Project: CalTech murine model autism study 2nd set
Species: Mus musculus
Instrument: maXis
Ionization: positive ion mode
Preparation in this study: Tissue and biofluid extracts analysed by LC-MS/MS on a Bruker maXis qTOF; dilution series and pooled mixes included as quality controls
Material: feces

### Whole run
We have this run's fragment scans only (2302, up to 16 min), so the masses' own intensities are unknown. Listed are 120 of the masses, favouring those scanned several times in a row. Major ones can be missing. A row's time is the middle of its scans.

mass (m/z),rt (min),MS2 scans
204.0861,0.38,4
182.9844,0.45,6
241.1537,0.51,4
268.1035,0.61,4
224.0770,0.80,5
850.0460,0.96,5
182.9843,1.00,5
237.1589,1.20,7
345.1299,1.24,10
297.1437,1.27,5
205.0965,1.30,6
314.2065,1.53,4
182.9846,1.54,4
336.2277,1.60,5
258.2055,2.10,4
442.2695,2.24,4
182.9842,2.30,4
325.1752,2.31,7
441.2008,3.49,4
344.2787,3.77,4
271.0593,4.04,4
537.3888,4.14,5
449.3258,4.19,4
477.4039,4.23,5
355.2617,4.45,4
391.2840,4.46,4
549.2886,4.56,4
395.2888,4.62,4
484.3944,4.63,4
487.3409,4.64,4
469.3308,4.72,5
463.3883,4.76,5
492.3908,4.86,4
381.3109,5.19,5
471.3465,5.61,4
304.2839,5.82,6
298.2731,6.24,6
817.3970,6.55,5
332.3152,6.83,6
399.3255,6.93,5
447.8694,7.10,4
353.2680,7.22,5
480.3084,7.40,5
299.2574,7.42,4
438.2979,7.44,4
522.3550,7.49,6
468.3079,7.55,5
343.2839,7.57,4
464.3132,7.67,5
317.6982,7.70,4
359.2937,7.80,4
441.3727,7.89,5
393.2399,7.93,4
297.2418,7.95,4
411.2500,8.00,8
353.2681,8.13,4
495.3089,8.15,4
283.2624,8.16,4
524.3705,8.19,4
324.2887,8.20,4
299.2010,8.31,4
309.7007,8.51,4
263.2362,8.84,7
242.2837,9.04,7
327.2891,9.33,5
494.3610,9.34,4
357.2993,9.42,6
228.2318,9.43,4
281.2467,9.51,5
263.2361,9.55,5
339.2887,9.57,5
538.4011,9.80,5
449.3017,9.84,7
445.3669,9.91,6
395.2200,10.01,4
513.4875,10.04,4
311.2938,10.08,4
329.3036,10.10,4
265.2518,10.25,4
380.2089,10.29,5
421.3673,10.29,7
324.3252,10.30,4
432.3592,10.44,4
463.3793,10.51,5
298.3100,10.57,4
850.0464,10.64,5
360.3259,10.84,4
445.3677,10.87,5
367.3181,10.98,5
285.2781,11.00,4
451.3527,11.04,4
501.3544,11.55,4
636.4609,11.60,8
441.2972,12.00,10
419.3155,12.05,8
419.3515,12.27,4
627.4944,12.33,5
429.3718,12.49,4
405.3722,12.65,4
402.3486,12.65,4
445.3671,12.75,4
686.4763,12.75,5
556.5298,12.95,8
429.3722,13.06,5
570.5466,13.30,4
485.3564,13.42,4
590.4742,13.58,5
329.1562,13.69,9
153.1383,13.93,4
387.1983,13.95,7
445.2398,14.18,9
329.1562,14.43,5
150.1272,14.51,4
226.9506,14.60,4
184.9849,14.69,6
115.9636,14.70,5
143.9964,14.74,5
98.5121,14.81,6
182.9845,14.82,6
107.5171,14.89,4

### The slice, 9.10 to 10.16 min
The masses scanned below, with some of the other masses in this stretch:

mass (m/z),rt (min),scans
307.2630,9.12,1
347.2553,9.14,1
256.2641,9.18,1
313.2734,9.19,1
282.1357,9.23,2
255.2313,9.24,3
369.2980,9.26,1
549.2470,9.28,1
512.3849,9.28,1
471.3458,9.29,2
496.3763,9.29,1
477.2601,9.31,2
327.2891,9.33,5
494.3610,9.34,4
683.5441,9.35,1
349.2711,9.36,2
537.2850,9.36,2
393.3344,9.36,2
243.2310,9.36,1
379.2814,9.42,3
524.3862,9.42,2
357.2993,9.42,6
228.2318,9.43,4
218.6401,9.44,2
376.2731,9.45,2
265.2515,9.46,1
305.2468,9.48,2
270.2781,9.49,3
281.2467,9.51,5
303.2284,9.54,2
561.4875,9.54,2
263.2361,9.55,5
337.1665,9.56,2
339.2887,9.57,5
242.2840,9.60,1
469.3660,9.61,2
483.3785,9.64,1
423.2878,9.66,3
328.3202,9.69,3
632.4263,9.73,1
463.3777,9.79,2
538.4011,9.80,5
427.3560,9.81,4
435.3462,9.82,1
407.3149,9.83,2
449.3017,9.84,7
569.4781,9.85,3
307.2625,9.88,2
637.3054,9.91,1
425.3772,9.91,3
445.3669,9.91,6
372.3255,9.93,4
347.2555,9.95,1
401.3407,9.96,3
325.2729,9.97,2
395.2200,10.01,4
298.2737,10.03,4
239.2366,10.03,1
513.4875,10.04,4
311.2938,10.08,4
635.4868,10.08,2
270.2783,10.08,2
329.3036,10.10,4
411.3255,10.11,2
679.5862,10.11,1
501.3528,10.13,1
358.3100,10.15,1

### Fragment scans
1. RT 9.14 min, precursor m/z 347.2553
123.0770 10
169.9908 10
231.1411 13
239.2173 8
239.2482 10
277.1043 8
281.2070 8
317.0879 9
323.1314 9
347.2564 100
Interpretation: Best ion formula, uncertain: C20H36NaO3+. This ion alone may not settle the call.

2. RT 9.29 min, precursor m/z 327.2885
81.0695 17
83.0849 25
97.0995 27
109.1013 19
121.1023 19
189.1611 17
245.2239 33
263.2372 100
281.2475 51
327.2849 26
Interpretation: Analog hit: FA 18:2 ethyl ester | [M+H]+ | delta +18.0106 | +H2O. That gives C20H39O3+. The link is tentative.
Annotated peaks:
  m/z 81.0695 C6H9+
  m/z 83.0849 C6H11+
  m/z 97.0995 C7H13+
  m/z 109.1013 C8H13+
  m/z 245.2239 C18H29+
  m/z 263.2372 C18H31O+
  m/z 281.2475 C18H33O2+ (C2H6O lost)
  m/z 327.2849 C20H39O3+ (precursor)

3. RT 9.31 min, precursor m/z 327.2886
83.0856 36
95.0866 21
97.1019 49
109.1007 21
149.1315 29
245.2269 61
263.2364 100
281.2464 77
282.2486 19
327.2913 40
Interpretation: Level 3: related to FA 18:2 ethyl ester, with +H2O (+18.0106 Da). That gives C20H39O3+. Probably water added: a hydrated form, or a less dehydrated ion of the same compound; the site is not known. The scaffold is a hypothesis.
Annotated peaks:
  m/z 83.0856 C6H11+
  m/z 97.1019 C7H13+
  m/z 109.1007 C8H13+
  m/z 149.1315 C11H17+
  m/z 245.2269 C18H29+
  m/z 263.2364 C18H31O+
  m/z 281.2464 C18H33O2+ (C2H6O lost)
  m/z 327.2913 C20H39O3+ (precursor)

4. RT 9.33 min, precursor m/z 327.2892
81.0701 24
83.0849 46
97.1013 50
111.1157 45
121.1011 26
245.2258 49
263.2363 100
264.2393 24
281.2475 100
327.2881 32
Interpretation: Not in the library, but it fragments like FA 18:2 ethyl ester offset by +18.0106 = +H2O. That gives C20H39O3+. Likely change: water added: a hydrated form, or a less dehydrated ion of the same compound. The link is tentative.
Annotated peaks:
  m/z 81.0701 C6H9+
  m/z 83.0849 C6H11+
  m/z 97.1013 C7H13+
  m/z 111.1157 C8H15+
  m/z 121.1011 C9H13+
  m/z 245.2258 C18H29+
  m/z 263.2363 C18H31O+
  m/z 281.2475 C18H33O2+ (C2H6O lost)
  m/z 327.2881 C20H39O3+ (precursor)

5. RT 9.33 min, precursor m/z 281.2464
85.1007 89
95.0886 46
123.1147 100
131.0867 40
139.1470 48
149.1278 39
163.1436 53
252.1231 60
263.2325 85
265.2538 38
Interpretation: Small ions: 139.1470 C10H19+, 85.1007 C6H13+.

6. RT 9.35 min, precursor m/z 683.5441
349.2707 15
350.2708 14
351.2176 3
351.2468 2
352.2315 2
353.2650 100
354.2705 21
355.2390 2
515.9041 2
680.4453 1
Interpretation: Best ion formula, uncertain: C38H76NaO8+.

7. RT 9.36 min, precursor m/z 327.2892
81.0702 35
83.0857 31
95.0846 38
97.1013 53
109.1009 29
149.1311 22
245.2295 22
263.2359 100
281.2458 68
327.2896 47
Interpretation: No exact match. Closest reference: FA 18:2 ethyl ester ([M+H]+ 309.2788), shifted by +18.0106 (+H2O). That gives C20H39O3+. The scaffold is a hypothesis.
Annotated peaks:
  m/z 81.0702 C6H9+
  m/z 83.0857 C6H11+
  m/z 95.0846 C7H11+
  m/z 97.1013 C7H13+
  m/z 109.1009 C8H13+
  m/z 149.1311 C11H17+
  m/z 263.2359 C18H31O+
  m/z 281.2458 C18H33O2+ (C2H6O lost)
  m/z 327.2896 C20H39O3+ (precursor)

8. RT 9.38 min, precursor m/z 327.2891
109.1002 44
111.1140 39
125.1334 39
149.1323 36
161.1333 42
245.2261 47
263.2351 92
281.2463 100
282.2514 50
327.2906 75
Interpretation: The ion is C20H39O3+. Likely class: Fatty Acyls.
Annotated peaks:
  m/z 109.1002 C8H13+
  m/z 149.1323 C11H17+
  m/z 245.2261 C18H29+
  m/z 263.2351 C18H31O+
  m/z 281.2463 C18H33O2+ (C2H6O lost)
  m/z 327.2906 C20H39O3+ (precursor)

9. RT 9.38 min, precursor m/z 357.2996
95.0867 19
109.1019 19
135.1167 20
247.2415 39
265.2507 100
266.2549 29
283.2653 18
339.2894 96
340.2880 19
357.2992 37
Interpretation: C21H40O4, [M+H]+: MG 18:1 or an isomer (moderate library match). (monoacylglycerol).
Annotated peaks:
  m/z 109.1019 C8H13+
  m/z 135.1167 C10H15+
  m/z 247.2415 C18H31+
  m/z 265.2507 C18H33O+ (C3H8O3 lost)
  m/z 339.2894 C21H39O3+ (H2O lost)
  m/z 357.2992 C21H41O4+ (precursor)

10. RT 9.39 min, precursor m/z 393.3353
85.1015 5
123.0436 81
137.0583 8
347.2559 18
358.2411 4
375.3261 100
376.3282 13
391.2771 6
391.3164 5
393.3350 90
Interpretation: Likely formula C25H44O3 ([M+H]+, ion C25H45O3+).
Annotated peaks:
  m/z 85.1015 C6H13+
  m/z 123.0436 C7H7O2+
  m/z 137.0583 C8H9O2+
  m/z 375.3261 C25H43O2+ (H2O lost)
  m/z 393.3350 C25H45O3+ (precursor)

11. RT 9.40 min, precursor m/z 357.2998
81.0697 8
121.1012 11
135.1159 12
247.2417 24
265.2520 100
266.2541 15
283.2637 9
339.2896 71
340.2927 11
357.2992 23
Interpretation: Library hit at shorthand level: MG 18:1 | C21H40O4 | [M+H]+. Class: monoacylglycerol.
Annotated peaks:
  m/z 81.0697 C6H9+
  m/z 121.1012 C9H13+
  m/z 135.1159 C10H15+
  m/z 247.2417 C18H31+
  m/z 265.2520 C18H33O+ (C3H8O3 lost)
  m/z 283.2637 C18H35O2+ (C3H6O2 lost)
  m/z 339.2896 C21H39O3+ (H2O lost)
  m/z 357.2992 C21H41O4+ (precursor)

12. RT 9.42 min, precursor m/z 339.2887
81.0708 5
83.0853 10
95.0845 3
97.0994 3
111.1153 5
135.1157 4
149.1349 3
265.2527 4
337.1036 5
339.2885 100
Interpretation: The ion is C21H39O3+.
Annotated peaks:
  m/z 81.0708 C6H9+
  m/z 83.0853 C6H11+
  m/z 95.0845 C7H11+
  m/z 111.1153 C8H15+
  m/z 135.1157 C10H15+
  m/z 265.2527 C18H33O+ (C3H6O2 lost)
  m/z 339.2885 C21H39O3+ (precursor)

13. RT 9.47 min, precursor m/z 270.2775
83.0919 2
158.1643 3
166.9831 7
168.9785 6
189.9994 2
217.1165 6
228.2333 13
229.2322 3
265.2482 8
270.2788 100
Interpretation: Best ion formula, uncertain: C17H36NO+. A better scan would help confirm this.

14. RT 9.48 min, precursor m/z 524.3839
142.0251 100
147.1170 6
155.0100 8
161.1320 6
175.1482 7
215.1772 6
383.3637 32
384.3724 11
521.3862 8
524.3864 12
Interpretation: Likely formula C30H54NO4P ([M+H]+, ion C30H55NO4P+). Likely class: Steroids and steroid derivatives.
Candidates for C30H54NO4P [M+H]+, with the chance of each:
  CC(C)C(C)CCC(C)C1CCC2C3CC=C4CC(OP(=O)(O)OCCN)CCC4(C)C3CCC12C (in silico), p=9%
  CC(C)CCCCC(C)C1CCC2C3CC=C4CC(OP(=O)(O)OCCN)CCC4(C)C3CCC12C (in silico), p=4%
  not listed, p=87%
Annotated peaks:
  m/z 142.0251 C2H9NO4P+
  m/z 147.1170 C11H15+
  m/z 161.1320 C12H17+
  m/z 175.1482 C13H19+
  m/z 215.1772 C16H23+
  m/z 383.3637 C28H47+ (C2H8NO4P lost)
  m/z 524.3864 C30H55NO4P+ (precursor)

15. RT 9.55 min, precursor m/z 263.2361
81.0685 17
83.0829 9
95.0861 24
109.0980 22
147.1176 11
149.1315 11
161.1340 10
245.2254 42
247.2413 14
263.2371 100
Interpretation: The ion is C18H31O+. Likely class: Fatty Acyls. May be an in-source fragment.
Annotated peaks:
  m/z 81.0685 C6H9+ (C12H22O lost)
  m/z 95.0861 C7H11+ (C11H20O lost)
  m/z 149.1315 C11H17+ (C7H14O lost)
  m/z 245.2254 C18H29+ (H2O lost)
  m/z 263.2371 C18H31O+ (precursor)

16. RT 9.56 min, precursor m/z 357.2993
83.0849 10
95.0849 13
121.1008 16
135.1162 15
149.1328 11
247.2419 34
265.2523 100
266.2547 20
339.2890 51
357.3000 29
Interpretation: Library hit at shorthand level: MG 18:1 | C21H40O4 | [M+H]+. Compound class: monoacylglycerol.
Annotated peaks:
  m/z 83.0849 C6H11+
  m/z 95.0849 C7H11+
  m/z 121.1008 C9H13+
  m/z 135.1162 C10H15+
  m/z 149.1328 C11H17+
  m/z 247.2419 C18H31+
  m/z 265.2523 C18H33O+ (C3H8O3 lost)
  m/z 339.2890 C21H39O3+ (H2O lost)
  m/z 357.3000 C21H41O4+ (precursor)

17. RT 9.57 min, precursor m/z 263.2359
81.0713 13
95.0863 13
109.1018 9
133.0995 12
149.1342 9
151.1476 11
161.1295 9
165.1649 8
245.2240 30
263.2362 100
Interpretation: The ion is C18H31O+. May be an in-source fragment.
Annotated peaks:
  m/z 95.0863 C7H11+ (C11H20O lost)
  m/z 109.1018 C8H13+ (C10H18O lost)
  m/z 133.0995 C10H13+ (C8H18O lost)
  m/z 151.1476 C11H19+ (C7H12O lost)
  m/z 245.2240 C18H29+ (H2O lost)
  m/z 263.2362 C18H31O+ (precursor)

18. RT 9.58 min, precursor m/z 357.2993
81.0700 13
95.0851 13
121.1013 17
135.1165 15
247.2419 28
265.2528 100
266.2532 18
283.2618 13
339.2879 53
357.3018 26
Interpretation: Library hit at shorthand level: MG 18:1 | C21H40O4 | [M+H]+. Belongs to monoacylglycerol.
Annotated peaks:
  m/z 81.0700 C6H9+
  m/z 95.0851 C7H11+
  m/z 121.1013 C9H13+
  m/z 135.1165 C10H15+
  m/z 247.2419 C18H31+
  m/z 265.2528 C18H33O+ (C3H8O3 lost)
  m/z 283.2618 C18H35O2+ (C3H6O2 lost)
  m/z 339.2879 C21H39O3+ (H2O lost)
  m/z 357.3018 C21H41O4+ (precursor)

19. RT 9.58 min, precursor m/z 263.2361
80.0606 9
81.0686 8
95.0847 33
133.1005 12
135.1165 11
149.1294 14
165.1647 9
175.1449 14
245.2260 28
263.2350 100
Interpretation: The ion is C18H31O+. May be an in-source fragment.
Annotated peaks:
  m/z 81.0686 C6H9+ (C12H22O lost)
  m/z 95.0847 C7H11+ (C11H20O lost)
  m/z 133.1005 C10H13+ (C8H18O lost)
  m/z 135.1165 C10H15+ (C8H16O lost)
  m/z 245.2260 C18H29+ (H2O lost)
  m/z 263.2350 C18H31O+ (precursor)

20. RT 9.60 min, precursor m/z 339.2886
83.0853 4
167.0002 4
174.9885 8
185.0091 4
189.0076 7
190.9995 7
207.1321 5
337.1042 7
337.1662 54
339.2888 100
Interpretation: Best ion formula, uncertain: C21H39O3+. A better scan would help confirm this.

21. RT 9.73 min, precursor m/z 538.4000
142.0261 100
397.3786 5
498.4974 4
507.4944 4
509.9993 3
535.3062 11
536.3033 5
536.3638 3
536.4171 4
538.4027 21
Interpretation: [M+H]+ of C31H56NO4P; a weak lead is CCC(CCC(C)C1CCC2C3CC=C4CC(OP(=O)(O)OCCN)CCC4(C)C3CCC12C)C(C)C or something close to it. A better scan would help confirm this.
Candidates for C31H56NO4P [M+H]+, with the chance of each:
  CCC(CCC(C)C1CCC2C3CC=C4CC(OP(=O)(O)OCCN)CCC4(C)C3CCC12C)C(C)C, p=32%
  not listed, p=68%
Annotated peaks:
  m/z 142.0261 C2H9NO4P+
  m/z 397.3786 C29H49+ (C2H8NO4P lost)
  m/z 538.4027 C31H57NO4P+ (precursor)

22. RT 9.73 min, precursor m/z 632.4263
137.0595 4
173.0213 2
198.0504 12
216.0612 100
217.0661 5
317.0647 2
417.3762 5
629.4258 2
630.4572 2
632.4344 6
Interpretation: Tentative formulas, best first: C31H64NNaO8P+, score 0.18.

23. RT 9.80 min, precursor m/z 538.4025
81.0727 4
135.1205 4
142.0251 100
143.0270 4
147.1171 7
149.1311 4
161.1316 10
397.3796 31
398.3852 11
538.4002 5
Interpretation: Likely formula C31H56NO4P ([M+H]+, ion C31H57NO4P+). Likely class: Steroids and steroid derivatives.
Annotated peaks:
  m/z 142.0251 C2H9NO4P+
  m/z 147.1171 C11H15+
  m/z 149.1311 C11H17+
  m/z 161.1316 C12H17+
  m/z 397.3796 C29H49+ (C2H8NO4P lost)
  m/z 538.4002 C31H57NO4P+ (precursor)

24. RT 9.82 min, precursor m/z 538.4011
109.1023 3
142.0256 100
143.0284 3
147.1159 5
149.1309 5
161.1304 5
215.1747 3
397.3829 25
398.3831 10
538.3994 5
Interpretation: Likely formula C31H56NO4P ([M+H]+, ion C31H57NO4P+). Likely class: Steroids and steroid derivatives.
Annotated peaks:
  m/z 142.0256 C2H9NO4P+
  m/z 147.1159 C11H15+
  m/z 149.1309 C11H17+
  m/z 397.3829 C29H49+ (C2H8NO4P lost)
  m/z 538.3994 C31H57NO4P+ (precursor)

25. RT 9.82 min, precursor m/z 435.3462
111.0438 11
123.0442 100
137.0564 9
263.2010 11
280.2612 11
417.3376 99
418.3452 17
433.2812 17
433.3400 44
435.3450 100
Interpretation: The ion is C27H47O4+.
Annotated peaks:
  m/z 111.0438 C6H7O2+
  m/z 123.0442 C7H7O2+
  m/z 263.2010 C17H27O2+ (C10H20O2 lost)
  m/z 417.3376 C27H45O3+ (H2O lost)
  m/z 418.3452 C27H46O3+•

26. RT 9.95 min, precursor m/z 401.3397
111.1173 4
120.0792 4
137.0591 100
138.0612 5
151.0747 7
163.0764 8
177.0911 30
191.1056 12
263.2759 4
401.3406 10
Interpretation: The ion is C27H45O2+. Likely class: Prenol lipids.
Annotated peaks:
  m/z 111.1173 C8H15+
  m/z 137.0591 C8H9O2+
  m/z 151.0747 C9H11O2+
  m/z 177.0911 C11H13O2+
  m/z 191.1056 C12H15O2+
  m/z 401.3406 C27H45O2+ (precursor)

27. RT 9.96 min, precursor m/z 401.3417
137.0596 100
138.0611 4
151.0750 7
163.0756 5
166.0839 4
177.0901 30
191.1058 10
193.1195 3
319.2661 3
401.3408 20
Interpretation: The ion is C27H45O2+. Likely class: Prenol lipids.
Annotated peaks:
  m/z 137.0596 C8H9O2+
  m/z 151.0750 C9H11O2+
  m/z 163.0756 C10H11O2+
  m/z 177.0901 C11H13O2+
  m/z 191.1058 C12H15O2+
  m/z 401.3408 C27H45O2+ (precursor)

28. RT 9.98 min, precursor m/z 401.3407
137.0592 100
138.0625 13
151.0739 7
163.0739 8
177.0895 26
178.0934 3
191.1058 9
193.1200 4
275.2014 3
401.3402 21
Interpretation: The ion is C27H45O2+. Likely class: Prenol lipids.
Annotated peaks:
  m/z 137.0592 C8H9O2+
  m/z 151.0739 C9H11O2+
  m/z 163.0739 C10H11O2+
  m/z 177.0895 C11H13O2+
  m/z 191.1058 C12H15O2+
  m/z 401.3402 C27H45O2+ (precursor)

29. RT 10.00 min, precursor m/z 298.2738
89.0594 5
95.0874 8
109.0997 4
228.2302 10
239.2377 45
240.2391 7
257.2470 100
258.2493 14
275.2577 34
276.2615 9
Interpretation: The ion is C18H36NO2+.
Annotated peaks:
  m/z 228.2302 C14H30NO+ (C4H6O lost)
  m/z 239.2377 C16H31O+ (C2H5NO lost)
  m/z 257.2470 C16H33O2+ (C2H3N lost)

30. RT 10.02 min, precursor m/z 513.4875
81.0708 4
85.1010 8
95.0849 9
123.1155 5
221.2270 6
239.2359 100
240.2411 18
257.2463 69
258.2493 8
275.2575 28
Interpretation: The ion is C32H65O4+. Likely class: Fatty Acyls.
Annotated peaks:
  m/z 85.1010 C6H13+
  m/z 95.0849 C7H11+
  m/z 123.1155 C9H15+
  m/z 221.2270 C16H29+
  m/z 239.2359 C16H31O+
  m/z 257.2463 C16H33O2+
  m/z 275.2575 C16H35O3+

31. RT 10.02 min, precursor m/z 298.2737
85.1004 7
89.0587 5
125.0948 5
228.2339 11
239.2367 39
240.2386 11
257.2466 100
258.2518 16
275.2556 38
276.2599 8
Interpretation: The ion is C18H36NO2+.
Annotated peaks:
  m/z 85.1004 C6H13+
  m/z 125.0948 C8H13O+ (C10H23NO lost)
  m/z 239.2367 C16H31O+ (C2H5NO lost)
  m/z 257.2466 C16H33O2+ (C2H3N lost)

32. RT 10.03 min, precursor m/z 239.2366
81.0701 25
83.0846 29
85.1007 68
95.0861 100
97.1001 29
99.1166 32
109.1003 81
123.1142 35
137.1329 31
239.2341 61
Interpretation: The ion is C16H31O+. Likely class: Fatty Acyls. May be an in-source fragment.
Annotated peaks:
  m/z 81.0701 C6H9+ (C10H22O lost)
  m/z 83.0846 C6H11+ (C10H20O lost)
  m/z 85.1007 C6H13+ (C10H18O lost)
  m/z 95.0861 C7H11+ (C9H20O lost)
  m/z 97.1001 C7H13+ (C9H18O lost)
  m/z 99.1166 C7H15+ (C9H16O lost)
  m/z 109.1003 C8H13+ (C8H18O lost)
  m/z 137.1329 C10H17+ (C6H14O lost)
  m/z 239.2341 C16H31O+ (precursor)

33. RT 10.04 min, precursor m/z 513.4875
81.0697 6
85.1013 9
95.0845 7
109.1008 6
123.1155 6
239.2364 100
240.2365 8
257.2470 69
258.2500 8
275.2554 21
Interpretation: The ion is C32H65O4+. Likely class: Fatty Acyls.
Annotated peaks:
  m/z 81.0697 C6H9+
  m/z 85.1013 C6H13+
  m/z 95.0845 C7H11+
  m/z 109.1008 C8H13+
  m/z 123.1155 C9H15+
  m/z 239.2364 C16H31O+
  m/z 257.2470 C16H33O2+
  m/z 275.2554 C16H35O3+

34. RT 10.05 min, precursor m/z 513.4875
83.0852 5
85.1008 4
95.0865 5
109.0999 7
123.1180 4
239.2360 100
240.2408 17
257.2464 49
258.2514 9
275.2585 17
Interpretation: The ion is C32H65O4+. Likely class: Fatty Acyls.
Annotated peaks:
  m/z 83.0852 C6H11+
  m/z 85.1008 C6H13+
  m/z 109.0999 C8H13+
  m/z 239.2360 C16H31O+
  m/z 257.2464 C16H33O2+
  m/z 275.2585 C16H35O3+

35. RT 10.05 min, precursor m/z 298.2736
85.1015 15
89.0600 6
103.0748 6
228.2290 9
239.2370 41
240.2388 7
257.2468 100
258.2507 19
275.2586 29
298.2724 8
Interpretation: The ion is C18H36NO2+.
Annotated peaks:
  m/z 85.1015 C6H13+
  m/z 103.0748 C5H11O2+ (C13H25N lost)
  m/z 239.2370 C16H31O+ (C2H5NO lost)
  m/z 257.2468 C16H33O2+ (C2H3N lost)
  m/z 298.2724 C18H36NO2+ (precursor)

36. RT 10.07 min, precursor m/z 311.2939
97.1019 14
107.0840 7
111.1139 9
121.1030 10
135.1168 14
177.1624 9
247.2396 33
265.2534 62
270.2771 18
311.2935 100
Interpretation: Likely formula C20H38O2 ([M+H]+, ion C20H39O2+). Likely class: Fatty Acyls.
Annotated peaks:
  m/z 97.1019 C7H13+
  m/z 107.0840 C8H11+
  m/z 135.1168 C10H15+
  m/z 247.2396 C18H31+
  m/z 265.2534 C18H33O+ (C2H6O lost)
  m/z 311.2935 C20H39O2+ (precursor)

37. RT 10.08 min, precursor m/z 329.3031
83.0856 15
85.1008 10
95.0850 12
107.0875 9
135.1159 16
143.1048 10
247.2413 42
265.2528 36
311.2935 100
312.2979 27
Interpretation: Likely formula C20H40O3 ([M+H]+, ion C20H41O3+). Likely class: Fatty Acyls.
Candidates for C20H40O3 [M+H]+, with the chance of each:
  ethyl 12-hydroxyoctadecanoate, CCCCCCC(O)CCCCCCCCCCC(=O)OCC, p=9%
  ethyl 10-hydroxyoctadecanoate, CCCCCCCCC(O)CCCCCCCCC(=O)OCC, p=7%
  ethyl 9-hydroxyoctadecanoate, CCCCCCCCCC(O)CCCCCCCC(=O)OCC, p=6%
  not listed, p=78%
Annotated peaks:
  m/z 83.0856 C6H11+
  m/z 85.1008 C6H13+
  m/z 95.0850 C7H11+
  m/z 135.1159 C10H15+
  m/z 247.2413 C18H31+
  m/z 265.2528 C18H33O+
  m/z 311.2935 C20H39O2+ (H2O lost)

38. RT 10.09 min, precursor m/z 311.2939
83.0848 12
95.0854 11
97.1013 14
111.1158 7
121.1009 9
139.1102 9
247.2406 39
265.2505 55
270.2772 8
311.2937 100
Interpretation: Appears at about the same time as scan 37, and the two masses fit one molecule, C20H40O3, as [M+H]+ there and [M+H-H2O]+ here. The ion is then C20H39O2+.
Annotated peaks:
  m/z 83.0848 C6H11+
  m/z 95.0854 C7H11+
  m/z 97.1013 C7H13+
  m/z 111.1158 C8H15+
  m/z 121.1009 C9H13+
  m/z 139.1102 C9H15O+ (C11H24O lost)
  m/z 247.2406 C18H31+
  m/z 265.2505 C18H33O+ (C2H6O lost)
  m/z 311.2937 C20H39O2+ (precursor)

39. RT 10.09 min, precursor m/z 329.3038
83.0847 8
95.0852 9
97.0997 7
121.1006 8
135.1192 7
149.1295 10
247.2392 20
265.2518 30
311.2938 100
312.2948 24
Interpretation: Likely formula C20H40O3 ([M+H]+, ion C20H41O3+). Likely class: Fatty Acyls.
Candidates for C20H40O3 [M+H]+, with the chance of each:
  ethyl 12-hydroxyoctadecanoate, CCCCCCC(O)CCCCCCCCCCC(=O)OCC, p=9%
  ethyl 10-hydroxyoctadecanoate, CCCCCCCCC(O)CCCCCCCCC(=O)OCC, p=7%
  ethyl 9-hydroxyoctadecanoate, CCCCCCCCCC(O)CCCCCCCC(=O)OCC, p=6%
  not listed, p=78%
Annotated peaks:
  m/z 83.0847 C6H11+
  m/z 95.0852 C7H11+
  m/z 97.0997 C7H13+
  m/z 121.1006 C9H13+
  m/z 247.2392 C18H31+
  m/z 265.2518 C18H33O+
  m/z 311.2938 C20H39O2+ (H2O lost)

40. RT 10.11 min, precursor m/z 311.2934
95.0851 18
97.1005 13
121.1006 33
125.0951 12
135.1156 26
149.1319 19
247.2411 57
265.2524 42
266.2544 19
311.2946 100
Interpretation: Appears at about the same time as scan 37, and together they fit one molecule, C20H40O3, as [M+H]+ there and [M+H-H2O]+ here. That would make the ion C20H39O2+.
Annotated peaks:
  m/z 95.0851 C7H11+
  m/z 97.1005 C7H13+
  m/z 121.1006 C9H13+
  m/z 125.0951 C8H13O+ (C12H26O lost)
  m/z 135.1156 C10H15+
  m/z 149.1319 C11H17+
  m/z 247.2411 C18H31+
  m/z 265.2524 C18H33O+ (C2H6O lost)
  m/z 311.2946 C20H39O2+ (precursor)

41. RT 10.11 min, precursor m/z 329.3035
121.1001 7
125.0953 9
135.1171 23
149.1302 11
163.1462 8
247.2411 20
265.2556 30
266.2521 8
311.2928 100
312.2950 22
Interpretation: Likely formula C20H40O3 ([M+H]+, ion C20H41O3+). Likely class: Fatty Acyls.
Candidates for C20H40O3 [M+H]+, with the chance of each:
  ethyl 12-hydroxyoctadecanoate, CCCCCCC(O)CCCCCCCCCCC(=O)OCC, p=9%
  ethyl 10-hydroxyoctadecanoate, CCCCCCCCC(O)CCCCCCCCC(=O)OCC, p=7%
  ethyl 9-hydroxyoctadecanoate, CCCCCCCCCC(O)CCCCCCCC(=O)OCC, p=6%
  not listed, p=78%
Annotated peaks:
  m/z 121.1001 C9H13+
  m/z 125.0953 C8H13O+
  m/z 135.1171 C10H15+
  m/z 163.1462 C12H19+
  m/z 247.2411 C18H31+
  m/z 311.2928 C20H39O2+ (H2O lost)

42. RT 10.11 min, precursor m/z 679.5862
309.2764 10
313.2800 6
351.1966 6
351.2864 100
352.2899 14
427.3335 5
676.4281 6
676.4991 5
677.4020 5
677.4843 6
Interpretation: Appears at about the same time as scan 37, and together they fit one molecule, C20H40O3, as [M+H]+ there and [2M+Na]+ here. The ion is then C40H80NaO6+.

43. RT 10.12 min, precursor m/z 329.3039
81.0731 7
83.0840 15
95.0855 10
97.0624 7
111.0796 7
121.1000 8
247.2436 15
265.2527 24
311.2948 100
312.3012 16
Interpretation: Likely formula C20H40O3 ([M+H]+, ion C20H41O3+). Likely class: Fatty Acyls.
Candidates for C20H40O3 [M+H]+, with the chance of each:
  ethyl 12-hydroxyoctadecanoate, CCCCCCC(O)CCCCCCCCCCC(=O)OCC, p=9%
  ethyl 10-hydroxyoctadecanoate, CCCCCCCCC(O)CCCCCCCCC(=O)OCC, p=7%
  ethyl 9-hydroxyoctadecanoate, CCCCCCCCCC(O)CCCCCCCC(=O)OCC, p=6%
  not listed, p=78%
Annotated peaks:
  m/z 83.0840 C6H11+
  m/z 95.0855 C7H11+
  m/z 111.0796 C7H11O+
  m/z 121.1000 C9H13+
  m/z 265.2527 C18H33O+
  m/z 311.2948 C20H39O2+ (H2O lost)

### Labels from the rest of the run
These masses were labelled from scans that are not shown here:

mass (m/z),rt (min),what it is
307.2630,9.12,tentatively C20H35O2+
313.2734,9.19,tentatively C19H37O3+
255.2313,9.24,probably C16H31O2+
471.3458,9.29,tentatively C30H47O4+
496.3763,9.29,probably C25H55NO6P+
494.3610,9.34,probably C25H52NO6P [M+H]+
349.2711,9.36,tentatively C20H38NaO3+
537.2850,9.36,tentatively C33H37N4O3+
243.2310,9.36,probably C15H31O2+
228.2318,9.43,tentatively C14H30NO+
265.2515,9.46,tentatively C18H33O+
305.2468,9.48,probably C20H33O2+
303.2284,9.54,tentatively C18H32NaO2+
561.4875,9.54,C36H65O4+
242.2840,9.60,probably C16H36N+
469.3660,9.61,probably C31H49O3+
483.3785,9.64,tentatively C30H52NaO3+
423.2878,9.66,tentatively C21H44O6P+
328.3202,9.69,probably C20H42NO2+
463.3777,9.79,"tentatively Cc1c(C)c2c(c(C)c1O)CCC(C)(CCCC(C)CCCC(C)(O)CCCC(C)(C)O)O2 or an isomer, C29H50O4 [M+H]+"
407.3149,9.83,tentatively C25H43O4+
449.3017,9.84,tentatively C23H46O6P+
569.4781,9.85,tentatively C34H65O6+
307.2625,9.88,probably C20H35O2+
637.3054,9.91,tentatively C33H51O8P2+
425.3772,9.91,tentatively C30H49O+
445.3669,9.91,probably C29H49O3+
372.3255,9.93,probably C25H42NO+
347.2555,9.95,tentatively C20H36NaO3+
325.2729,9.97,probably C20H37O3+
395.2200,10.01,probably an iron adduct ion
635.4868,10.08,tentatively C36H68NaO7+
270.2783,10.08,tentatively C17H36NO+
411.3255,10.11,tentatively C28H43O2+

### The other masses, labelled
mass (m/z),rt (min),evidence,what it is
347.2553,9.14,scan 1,tentatively C20H36NaO3+
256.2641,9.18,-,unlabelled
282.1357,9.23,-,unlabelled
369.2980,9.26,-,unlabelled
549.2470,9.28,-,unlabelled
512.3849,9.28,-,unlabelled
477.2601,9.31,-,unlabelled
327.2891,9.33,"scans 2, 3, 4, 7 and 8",C20H39O3+
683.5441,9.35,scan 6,tentatively C38H76NaO8+
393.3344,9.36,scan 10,probably C25H44O3 [M+H]+
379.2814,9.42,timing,probably [M+Na]+ of the molecule that gives 357.2993 (putatively MG 18:1)
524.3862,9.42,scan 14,probably C30H54NO4P [M+H]+
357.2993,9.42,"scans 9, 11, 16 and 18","putatively MG 18:1, C21H40O4 [M+H]+"
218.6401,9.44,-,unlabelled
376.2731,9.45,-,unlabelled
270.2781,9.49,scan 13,tentatively C17H36NO+
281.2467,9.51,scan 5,unlabelled
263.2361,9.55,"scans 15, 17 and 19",C18H31O+
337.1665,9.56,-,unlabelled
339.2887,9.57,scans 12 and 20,C21H39O3+
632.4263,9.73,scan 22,unlabelled
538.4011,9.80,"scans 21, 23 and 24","tentatively CCC(CCC(C)C1CCC2C3CC=C4CC(OP(=O)(O)OCCN)CCC4(C)C3CCC12C)C(C)C or an isomer, C31H56NO4P [M+H]+"
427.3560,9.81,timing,probably [M+H-2H2O]+ of the molecule that gives 463.3777 (C29H50O4)
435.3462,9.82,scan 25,C27H47O4+
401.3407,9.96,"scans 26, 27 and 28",C27H45O2+
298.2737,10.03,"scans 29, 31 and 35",C18H36NO2+
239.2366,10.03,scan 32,C16H31O+
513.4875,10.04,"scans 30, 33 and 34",C32H65O4+
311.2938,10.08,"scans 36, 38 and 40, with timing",probably [M+H-H2O]+ of the molecule that gives 329.3036 (C20H40O3)
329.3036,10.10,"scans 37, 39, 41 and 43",probably C20H40O3 [M+H]+
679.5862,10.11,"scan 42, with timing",probably [2M+Na]+ of the molecule that gives 329.3036 (C20H40O3)
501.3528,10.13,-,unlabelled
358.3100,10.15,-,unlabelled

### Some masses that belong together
- At 9.42 min, 2 masses probably come from one molecule, putatively MG 18:1 (C21H40O4): 357.2993 [M+H]+ and 379.2814 [M+Na]+.
- At 9.79 min, 2 masses probably come from one molecule, tentatively Cc1c(C)c2c(c(C)c1O)CCC(C)(CCCC(C)CCCC(C)(O)CCCC(C)(C)O)O2 or an isomer (C29H50O4): 463.3777 [M+H]+ and 427.3560 [M+H-2H2O]+.
- At 10.10 min, 3 masses probably come from one molecule, C20H40O3: 329.3036 [M+H]+, 311.2938 [M+H-H2O]+ and 679.5862 [2M+Na]+.